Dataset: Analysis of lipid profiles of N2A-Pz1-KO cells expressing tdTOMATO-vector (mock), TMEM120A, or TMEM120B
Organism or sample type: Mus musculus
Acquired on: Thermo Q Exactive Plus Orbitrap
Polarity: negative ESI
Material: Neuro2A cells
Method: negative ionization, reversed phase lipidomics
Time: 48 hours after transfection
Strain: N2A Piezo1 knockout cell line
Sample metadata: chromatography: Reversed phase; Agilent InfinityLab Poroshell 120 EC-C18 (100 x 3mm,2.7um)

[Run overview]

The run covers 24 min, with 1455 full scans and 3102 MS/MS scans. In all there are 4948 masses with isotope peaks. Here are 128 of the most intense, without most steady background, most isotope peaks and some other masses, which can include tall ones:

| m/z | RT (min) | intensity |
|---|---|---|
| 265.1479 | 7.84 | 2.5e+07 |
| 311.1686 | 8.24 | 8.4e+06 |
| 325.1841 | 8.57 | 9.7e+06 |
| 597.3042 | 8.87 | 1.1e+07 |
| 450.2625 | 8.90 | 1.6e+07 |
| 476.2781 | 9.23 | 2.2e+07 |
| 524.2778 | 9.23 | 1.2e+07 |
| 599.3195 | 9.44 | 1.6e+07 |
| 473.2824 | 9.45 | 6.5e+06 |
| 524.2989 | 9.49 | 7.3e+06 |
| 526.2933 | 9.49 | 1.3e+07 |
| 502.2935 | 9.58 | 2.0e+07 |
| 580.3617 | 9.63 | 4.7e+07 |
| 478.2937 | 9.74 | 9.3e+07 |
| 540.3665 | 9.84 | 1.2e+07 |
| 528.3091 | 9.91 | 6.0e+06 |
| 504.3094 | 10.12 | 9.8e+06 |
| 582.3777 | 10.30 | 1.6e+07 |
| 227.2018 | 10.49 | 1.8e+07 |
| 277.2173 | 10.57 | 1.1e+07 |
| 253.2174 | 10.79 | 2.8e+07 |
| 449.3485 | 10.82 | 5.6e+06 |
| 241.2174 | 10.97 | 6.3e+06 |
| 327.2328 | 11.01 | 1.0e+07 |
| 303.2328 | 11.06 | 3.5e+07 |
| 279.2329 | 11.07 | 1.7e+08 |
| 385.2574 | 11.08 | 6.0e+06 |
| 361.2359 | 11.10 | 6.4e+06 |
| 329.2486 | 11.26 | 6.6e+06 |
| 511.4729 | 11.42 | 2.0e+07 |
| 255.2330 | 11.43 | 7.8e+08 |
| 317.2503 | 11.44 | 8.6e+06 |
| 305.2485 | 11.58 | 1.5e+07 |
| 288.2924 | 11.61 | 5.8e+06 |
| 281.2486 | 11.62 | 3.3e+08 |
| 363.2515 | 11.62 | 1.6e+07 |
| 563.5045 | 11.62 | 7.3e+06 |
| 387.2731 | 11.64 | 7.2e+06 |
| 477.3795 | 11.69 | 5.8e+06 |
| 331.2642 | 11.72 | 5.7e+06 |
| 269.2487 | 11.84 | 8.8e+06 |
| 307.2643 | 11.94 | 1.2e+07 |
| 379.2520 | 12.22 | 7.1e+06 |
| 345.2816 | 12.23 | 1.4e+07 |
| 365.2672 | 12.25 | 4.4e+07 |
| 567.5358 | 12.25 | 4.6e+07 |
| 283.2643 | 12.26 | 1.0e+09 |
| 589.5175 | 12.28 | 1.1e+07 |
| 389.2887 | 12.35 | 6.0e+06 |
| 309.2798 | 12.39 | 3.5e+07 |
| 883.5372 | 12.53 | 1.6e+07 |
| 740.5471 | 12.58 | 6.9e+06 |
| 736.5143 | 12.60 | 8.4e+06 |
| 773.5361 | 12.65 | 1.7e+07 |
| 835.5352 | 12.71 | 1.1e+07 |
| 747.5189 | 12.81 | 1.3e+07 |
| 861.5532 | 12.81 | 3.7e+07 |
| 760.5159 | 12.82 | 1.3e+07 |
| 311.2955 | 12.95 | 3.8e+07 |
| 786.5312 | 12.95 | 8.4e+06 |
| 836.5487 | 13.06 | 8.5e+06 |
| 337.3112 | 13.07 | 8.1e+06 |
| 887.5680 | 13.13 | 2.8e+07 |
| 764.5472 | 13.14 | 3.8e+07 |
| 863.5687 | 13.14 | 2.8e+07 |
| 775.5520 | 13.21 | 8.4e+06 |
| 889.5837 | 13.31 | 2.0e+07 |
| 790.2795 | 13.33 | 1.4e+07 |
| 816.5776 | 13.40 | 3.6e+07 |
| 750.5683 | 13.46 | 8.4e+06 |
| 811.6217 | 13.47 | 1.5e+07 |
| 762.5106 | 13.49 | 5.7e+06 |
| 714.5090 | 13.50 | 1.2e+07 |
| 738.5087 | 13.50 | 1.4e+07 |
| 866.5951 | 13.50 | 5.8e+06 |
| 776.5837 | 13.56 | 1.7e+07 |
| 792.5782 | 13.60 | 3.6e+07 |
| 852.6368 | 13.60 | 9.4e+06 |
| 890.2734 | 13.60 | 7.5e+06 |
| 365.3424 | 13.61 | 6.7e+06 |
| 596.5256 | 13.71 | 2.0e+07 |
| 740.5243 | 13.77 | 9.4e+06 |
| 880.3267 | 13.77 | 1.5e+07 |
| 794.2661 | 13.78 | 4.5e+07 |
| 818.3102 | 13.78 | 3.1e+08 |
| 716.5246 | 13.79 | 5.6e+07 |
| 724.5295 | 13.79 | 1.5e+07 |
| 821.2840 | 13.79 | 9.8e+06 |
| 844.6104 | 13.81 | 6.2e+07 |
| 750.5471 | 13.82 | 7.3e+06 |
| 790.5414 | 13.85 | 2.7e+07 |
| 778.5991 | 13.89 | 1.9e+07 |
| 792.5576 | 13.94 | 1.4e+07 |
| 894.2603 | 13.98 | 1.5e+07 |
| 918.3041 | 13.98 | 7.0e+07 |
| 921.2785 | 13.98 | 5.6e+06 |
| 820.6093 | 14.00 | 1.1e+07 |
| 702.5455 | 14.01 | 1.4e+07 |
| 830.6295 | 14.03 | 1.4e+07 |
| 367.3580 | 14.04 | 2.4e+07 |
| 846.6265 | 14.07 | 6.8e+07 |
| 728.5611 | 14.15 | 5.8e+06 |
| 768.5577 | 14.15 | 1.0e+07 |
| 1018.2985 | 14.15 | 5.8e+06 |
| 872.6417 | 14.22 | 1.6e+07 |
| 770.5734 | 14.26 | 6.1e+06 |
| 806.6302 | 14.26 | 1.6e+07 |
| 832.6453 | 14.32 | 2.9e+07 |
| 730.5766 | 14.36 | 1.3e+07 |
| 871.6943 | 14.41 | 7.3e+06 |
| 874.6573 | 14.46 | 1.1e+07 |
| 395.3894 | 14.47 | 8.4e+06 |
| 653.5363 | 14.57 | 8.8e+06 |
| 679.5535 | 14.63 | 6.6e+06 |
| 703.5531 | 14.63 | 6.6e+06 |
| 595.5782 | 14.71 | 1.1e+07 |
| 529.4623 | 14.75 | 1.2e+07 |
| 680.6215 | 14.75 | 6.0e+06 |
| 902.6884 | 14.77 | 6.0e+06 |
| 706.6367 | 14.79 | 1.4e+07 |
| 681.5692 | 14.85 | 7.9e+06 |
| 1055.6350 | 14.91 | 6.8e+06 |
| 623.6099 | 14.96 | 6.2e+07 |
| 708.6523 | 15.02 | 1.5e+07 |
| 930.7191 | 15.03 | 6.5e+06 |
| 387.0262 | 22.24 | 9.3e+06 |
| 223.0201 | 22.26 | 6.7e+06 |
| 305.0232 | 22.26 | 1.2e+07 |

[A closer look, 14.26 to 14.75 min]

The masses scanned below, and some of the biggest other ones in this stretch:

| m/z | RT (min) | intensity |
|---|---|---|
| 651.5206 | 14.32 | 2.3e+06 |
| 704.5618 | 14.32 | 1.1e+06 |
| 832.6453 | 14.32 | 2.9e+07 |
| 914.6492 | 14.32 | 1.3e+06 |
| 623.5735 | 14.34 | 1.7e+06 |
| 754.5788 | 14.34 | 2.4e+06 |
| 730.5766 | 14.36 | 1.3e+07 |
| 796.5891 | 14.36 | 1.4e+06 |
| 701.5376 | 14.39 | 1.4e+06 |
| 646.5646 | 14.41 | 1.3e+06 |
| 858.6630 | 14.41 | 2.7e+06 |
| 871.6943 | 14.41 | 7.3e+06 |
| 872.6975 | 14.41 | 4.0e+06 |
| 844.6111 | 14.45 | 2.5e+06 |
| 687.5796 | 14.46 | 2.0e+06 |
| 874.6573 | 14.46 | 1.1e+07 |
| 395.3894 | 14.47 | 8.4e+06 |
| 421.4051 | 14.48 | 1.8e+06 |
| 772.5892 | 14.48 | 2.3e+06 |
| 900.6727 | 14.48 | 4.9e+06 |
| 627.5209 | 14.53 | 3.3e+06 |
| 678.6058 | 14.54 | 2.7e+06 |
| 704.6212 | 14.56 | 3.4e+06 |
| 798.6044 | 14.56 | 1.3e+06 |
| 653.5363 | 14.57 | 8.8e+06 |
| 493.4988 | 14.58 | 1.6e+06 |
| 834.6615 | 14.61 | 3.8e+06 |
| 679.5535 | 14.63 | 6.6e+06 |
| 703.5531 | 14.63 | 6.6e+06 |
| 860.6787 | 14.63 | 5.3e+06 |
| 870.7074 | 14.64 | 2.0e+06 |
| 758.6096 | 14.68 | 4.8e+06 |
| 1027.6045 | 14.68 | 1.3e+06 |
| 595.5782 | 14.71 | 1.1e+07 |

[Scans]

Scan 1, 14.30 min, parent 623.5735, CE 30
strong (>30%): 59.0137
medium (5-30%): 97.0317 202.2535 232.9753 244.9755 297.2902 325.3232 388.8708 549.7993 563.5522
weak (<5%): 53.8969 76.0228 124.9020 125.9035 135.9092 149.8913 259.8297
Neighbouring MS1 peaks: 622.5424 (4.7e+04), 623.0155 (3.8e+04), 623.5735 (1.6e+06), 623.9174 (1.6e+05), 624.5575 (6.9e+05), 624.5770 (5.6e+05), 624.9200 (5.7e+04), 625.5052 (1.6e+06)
Ion C38H75N2O4-, likely [M+CH3COO]- of C36H72N2O2; structure open.
Peak assignments:
  563.5522: C36H71N2O2- loss of C2H4O2
  325.3232: C20H41N2O-
  297.2902: C18H37N2O-
  59.0137: C2H3O2-
Possible structures for C36H72N2O2 [M+CH3COO]- (probability):
  N-[2-(hexadecanoylamino)ethyl]octadecanamide, CCCCCCCCCCCCCCCCCC(=O)NCCNC(=O)CCCCCCCCCCCCCCC (46%)
  none of these (54%)

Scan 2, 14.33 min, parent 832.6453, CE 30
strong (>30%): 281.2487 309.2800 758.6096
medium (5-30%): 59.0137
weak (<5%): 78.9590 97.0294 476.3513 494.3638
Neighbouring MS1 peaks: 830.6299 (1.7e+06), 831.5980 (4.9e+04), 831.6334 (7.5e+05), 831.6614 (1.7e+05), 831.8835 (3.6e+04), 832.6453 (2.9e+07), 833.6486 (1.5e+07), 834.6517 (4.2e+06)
Tentatively the lipid PC O-36:1 (C44H88NO7P, [M+CH3COO]-).
Peak assignments:
  758.6096: C43H85NO7P- loss of C3H6O2
  494.3638: C25H53NO6P-
  309.2800: C20H37O2-
  281.2487: C18H33O2-
  59.0137: C2H3O2-

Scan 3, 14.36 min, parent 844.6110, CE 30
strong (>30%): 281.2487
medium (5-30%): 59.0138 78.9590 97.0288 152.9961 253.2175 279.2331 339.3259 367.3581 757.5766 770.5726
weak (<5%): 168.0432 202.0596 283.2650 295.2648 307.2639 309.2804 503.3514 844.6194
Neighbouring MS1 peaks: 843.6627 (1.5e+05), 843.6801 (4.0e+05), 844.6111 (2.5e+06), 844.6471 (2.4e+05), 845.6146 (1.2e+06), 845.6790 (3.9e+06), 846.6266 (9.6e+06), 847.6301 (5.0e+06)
Lipid: PC 18:1_18:1 (C44H84NO8P, [M+CH3COO]-).
Peak assignments:
  770.5726: C43H81NO8P- loss of C3H6O2
  757.5766: C43H82O8P- loss of C3H5NO2
  367.3581: C24H47O2-
  339.3259: C22H43O2-
  281.2487: C18H33O2-
  279.2331: C18H31O2-
  253.2175: C16H29O2-
  152.9961: C3H6O5P-
  97.0288: C5H5O2-
  78.9590: O3P-
  59.0138: C2H3O2-

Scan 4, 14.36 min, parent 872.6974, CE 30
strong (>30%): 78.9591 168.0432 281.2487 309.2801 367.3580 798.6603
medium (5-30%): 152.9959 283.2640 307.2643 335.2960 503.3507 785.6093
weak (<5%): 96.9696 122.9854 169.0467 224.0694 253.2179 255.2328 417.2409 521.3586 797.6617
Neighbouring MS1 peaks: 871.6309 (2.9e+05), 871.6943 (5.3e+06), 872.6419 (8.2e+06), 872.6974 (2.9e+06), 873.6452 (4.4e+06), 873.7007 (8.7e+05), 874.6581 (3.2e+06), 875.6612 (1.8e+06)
Ion C49H96N2O8P-, likely [M+CH3COO]- of C47H93N2O6P; structure open. Class: Sphingolipids. What was isolated is the M+1 isotope of that ion. The spectrum may be mixed.

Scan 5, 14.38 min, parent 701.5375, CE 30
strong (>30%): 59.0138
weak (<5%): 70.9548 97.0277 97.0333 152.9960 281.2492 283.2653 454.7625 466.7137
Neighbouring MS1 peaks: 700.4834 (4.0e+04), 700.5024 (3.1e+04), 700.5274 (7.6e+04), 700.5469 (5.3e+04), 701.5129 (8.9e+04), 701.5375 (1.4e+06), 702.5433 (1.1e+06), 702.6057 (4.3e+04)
Ion formula probably C43H73O7-.
Peak assignments:
  283.2653: C18H35O2-
  59.0138: C2H3O2-

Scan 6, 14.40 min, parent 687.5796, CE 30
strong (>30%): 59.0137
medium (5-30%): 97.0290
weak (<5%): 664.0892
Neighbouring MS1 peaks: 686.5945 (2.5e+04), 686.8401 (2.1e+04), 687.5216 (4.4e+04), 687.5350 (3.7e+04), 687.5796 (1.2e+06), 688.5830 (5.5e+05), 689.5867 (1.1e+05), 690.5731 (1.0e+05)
Ranked ion formulas (unconfirmed): C40H79O8- 0.77. Under C40H79O8-: peaks explained: 97.0290 C5H5O2-, 59.0137 C2H3O2-.

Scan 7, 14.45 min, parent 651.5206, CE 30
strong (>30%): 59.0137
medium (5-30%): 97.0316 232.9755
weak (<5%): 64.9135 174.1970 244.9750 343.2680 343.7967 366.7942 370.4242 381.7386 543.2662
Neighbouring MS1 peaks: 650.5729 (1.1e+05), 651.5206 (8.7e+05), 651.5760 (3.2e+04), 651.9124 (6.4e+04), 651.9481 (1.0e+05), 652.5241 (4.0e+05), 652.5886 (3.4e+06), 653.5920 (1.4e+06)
Ion formula probably C39H71O7-. This scan alone may not settle the call.
Peak assignments:
  59.0137: C2H3O2-

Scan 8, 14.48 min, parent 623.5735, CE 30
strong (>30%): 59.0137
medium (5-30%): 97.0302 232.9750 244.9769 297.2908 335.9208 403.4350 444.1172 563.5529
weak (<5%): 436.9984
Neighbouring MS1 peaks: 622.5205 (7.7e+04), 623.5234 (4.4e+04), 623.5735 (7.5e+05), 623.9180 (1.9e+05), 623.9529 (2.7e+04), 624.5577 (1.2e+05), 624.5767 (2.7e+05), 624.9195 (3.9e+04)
Ion C38H75N2O4-, likely [M+CH3COO]- of C36H72N2O2; structure open.
Peak assignments:
  563.5529: C36H71N2O2- loss of C2H4O2
  297.2908: C18H37N2O-
  97.0302: C5H5O2-
  59.0137: C2H3O2-
Possible structures for C36H72N2O2 [M+CH3COO]- (probability):
  N-[2-(hexadecanoylamino)ethyl]octadecanamide, CCCCCCCCCCCCCCCCCC(=O)NCCNC(=O)CCCCCCCCCCCCCCC (46%)
  none of these (54%)

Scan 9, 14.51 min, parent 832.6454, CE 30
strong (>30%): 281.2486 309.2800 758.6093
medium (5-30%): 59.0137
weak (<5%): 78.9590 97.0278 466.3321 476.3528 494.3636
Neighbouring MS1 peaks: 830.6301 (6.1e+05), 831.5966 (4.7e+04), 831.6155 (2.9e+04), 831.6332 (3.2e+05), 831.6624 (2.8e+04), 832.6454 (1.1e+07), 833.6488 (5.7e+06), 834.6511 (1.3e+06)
Tentatively the lipid PC O-36:1 (C44H88NO7P, [M+CH3COO]-).
Peak assignments:
  758.6093: C43H85NO7P- loss of C3H6O2
  309.2800: C20H37O2-
  281.2486: C18H33O2-
  59.0137: C2H3O2-

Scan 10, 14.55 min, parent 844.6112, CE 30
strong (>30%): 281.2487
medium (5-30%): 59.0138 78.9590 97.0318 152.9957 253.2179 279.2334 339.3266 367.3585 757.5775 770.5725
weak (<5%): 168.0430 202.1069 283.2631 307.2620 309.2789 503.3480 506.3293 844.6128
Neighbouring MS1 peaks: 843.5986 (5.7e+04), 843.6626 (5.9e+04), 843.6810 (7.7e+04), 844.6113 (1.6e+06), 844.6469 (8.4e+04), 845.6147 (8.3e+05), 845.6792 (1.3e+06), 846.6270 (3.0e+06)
Level 3: PC 18:1_18:1 | C44H84NO8P | [M+CH3COO]-.
Peak assignments:
  844.6128: precursor
  770.5725: C43H81NO8P- loss of C3H6O2
  757.5775: C43H82O8P- loss of C3H5NO2
  367.3585: C24H47O2-
  339.3266: C22H43O2-
  281.2487: C18H33O2-
  279.2334: C18H31O2-
  253.2179: C16H29O2-
  152.9957: C3H6O5P-
  78.9590: O3P-
  59.0138: C2H3O2-

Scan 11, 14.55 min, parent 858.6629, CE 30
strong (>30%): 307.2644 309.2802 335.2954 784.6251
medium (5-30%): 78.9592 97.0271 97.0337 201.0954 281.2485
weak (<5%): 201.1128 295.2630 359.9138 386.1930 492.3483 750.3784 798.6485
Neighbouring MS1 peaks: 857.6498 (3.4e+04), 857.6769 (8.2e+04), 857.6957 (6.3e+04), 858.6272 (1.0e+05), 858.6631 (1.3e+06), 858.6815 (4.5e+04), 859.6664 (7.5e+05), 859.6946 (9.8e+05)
Ion formula C48H93NO9P-; adduct and structure open. Class: Glycerophospholipids.
Peak assignments:
  784.6251: C45H87NO7P- loss of C3H6O2
  492.3483: C25H51NO6P-
  335.2954: C22H39O2-
  309.2802: C20H37O2-
  307.2644: C20H35O2-
  281.2485: C18H33O2-
  201.1128: C10H17O4-
  78.9592: O3P-

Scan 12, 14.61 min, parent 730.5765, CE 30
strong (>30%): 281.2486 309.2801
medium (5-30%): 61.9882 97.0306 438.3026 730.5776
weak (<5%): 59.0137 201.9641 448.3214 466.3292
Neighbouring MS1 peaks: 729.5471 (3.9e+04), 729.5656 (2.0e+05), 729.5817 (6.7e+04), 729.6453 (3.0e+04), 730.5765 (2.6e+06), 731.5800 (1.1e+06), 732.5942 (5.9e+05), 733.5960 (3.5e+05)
Ion C41H81NO7P-, likely [M-H]- of C41H82NO7P; structure open. Class: Glycerophospholipids.
Peak assignments:
  730.5776: precursor
  309.2801: C20H37O2-
  281.2486: C18H33O2-
  97.0306: C5H5O2-
  59.0137: C2H3O2-

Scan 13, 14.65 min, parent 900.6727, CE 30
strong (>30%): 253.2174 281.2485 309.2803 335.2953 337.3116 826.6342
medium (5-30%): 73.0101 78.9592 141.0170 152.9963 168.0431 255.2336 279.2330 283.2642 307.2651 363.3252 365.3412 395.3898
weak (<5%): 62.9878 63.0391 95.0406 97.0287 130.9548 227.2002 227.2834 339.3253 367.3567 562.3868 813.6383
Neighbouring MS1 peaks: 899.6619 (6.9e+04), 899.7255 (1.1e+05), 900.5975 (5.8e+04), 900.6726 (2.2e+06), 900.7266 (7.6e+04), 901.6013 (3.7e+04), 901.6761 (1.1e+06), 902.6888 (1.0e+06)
phosphatidylcholine; PC 40:2; C48H92NO8P; [M+CH3COO]-. Sum composition; the individual chains are not resolved.
Peak assignments:
  826.6342: C47H89NO8P- loss of C3H6O2
  813.6383: C47H90O8P- loss of C3H5NO2
  395.3898: C26H51O2-
  367.3567: C24H47O2-
  365.3412: C24H45O2-
  363.3252: C24H43O2-
  337.3116: C22H41O2-
  335.2953: C22H39O2-
  309.2803: C20H37O2-
  307.2651: C20H35O2-
  283.2642: C18H35O2-
  281.2485: C18H33O2-
  279.2330: C18H31O2-
  255.2336: C16H31O2-
  253.2174: C16H29O2-
  168.0431: C4H11NO4P-
  152.9963: C3H6O5P-
  78.9592: O3P-

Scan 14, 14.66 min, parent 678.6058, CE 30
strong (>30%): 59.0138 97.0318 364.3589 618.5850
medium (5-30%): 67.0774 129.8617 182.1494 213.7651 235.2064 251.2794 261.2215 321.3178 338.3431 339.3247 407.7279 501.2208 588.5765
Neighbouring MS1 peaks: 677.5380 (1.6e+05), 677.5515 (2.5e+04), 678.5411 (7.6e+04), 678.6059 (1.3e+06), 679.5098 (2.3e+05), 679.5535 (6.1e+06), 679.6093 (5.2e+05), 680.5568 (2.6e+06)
Ion formula C42H80NO5-; adduct and structure open. Class: Fatty Acyls.
Peak assignments:
  618.5850: C40H76NO3- loss of C2H4O2
  588.5765: C39H74NO2- loss of C3H6O3
  364.3589: C24H46NO-
  339.3247: C22H43O2-
  338.3431: C22H44NO-
  321.3178: C22H41O-
  261.2215: C18H29O-
  235.2064: C16H27O-
  59.0138: C2H3O2-

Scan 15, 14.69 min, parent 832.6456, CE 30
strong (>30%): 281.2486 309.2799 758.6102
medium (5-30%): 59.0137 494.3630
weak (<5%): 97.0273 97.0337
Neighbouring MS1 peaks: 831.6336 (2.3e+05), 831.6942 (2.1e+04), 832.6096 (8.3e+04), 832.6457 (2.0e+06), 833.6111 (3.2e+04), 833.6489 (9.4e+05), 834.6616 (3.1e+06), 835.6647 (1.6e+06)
Tentatively the lipid PC O-36:1 (C44H88NO7P, [M+CH3COO]-).
Peak assignments:
  494.3630: C25H53NO6P-
  309.2799: C20H37O2-
  281.2486: C18H33O2-
  59.0137: C2H3O2-

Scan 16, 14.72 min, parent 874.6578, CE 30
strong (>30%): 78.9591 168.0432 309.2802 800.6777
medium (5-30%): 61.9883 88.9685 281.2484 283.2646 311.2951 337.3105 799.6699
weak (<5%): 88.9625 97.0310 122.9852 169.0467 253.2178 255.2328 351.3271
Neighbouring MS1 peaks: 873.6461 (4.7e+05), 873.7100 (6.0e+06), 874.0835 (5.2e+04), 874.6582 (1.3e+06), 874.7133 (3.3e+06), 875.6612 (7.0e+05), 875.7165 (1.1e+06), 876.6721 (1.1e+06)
Ion formula probably C48H93NO10P-. Class: Glycerophospholipids. The spectrum may be mixed.
Peak assignments:
  337.3105: C22H41O2-
  311.2951: C20H39O2-
  309.2802: C20H37O2-
  283.2646: C18H35O2-
  281.2484: C18H33O2-
  168.0432: C4H11NO4P-
  78.9591: O3P-

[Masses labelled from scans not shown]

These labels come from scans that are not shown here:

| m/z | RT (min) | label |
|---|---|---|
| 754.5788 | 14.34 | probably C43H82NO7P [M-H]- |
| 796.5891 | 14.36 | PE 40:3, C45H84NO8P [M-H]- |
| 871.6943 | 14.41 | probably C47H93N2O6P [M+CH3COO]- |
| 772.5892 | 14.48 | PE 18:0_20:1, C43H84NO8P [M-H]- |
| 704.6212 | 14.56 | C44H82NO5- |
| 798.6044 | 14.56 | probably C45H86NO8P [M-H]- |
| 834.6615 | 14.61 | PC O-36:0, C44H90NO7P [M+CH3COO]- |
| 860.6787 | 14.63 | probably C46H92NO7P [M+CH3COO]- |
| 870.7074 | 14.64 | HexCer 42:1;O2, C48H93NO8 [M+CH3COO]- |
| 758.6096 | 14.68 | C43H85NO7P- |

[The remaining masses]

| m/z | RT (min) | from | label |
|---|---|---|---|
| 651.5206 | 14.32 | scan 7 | tentatively C39H71O7- |
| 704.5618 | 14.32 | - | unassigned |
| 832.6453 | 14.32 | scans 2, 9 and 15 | tentatively PC O-36:1, C44H88NO7P [M+CH3COO]- |
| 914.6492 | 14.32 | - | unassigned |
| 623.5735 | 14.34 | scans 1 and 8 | probably C36H72N2O2 [M+CH3COO]- |
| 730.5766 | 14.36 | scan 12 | probably C41H82NO7P [M-H]- |
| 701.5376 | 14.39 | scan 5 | tentatively C43H73O7- |
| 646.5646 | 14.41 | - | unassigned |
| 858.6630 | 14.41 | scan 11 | C48H93NO9P- |
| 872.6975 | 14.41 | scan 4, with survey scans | probably an isotope peak of 871.6943 |
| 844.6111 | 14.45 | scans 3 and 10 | PC 18:1_18:1, C44H84NO8P [M+CH3COO]- |
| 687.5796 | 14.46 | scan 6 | unassigned |
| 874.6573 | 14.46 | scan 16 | tentatively C48H93NO10P- (the spectrum may be mixed) |
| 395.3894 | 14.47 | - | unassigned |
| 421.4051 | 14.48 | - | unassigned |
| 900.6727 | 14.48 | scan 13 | PC 40:2, C48H92NO8P [M+CH3COO]- |
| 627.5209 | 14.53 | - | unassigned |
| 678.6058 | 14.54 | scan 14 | C42H80NO5- |
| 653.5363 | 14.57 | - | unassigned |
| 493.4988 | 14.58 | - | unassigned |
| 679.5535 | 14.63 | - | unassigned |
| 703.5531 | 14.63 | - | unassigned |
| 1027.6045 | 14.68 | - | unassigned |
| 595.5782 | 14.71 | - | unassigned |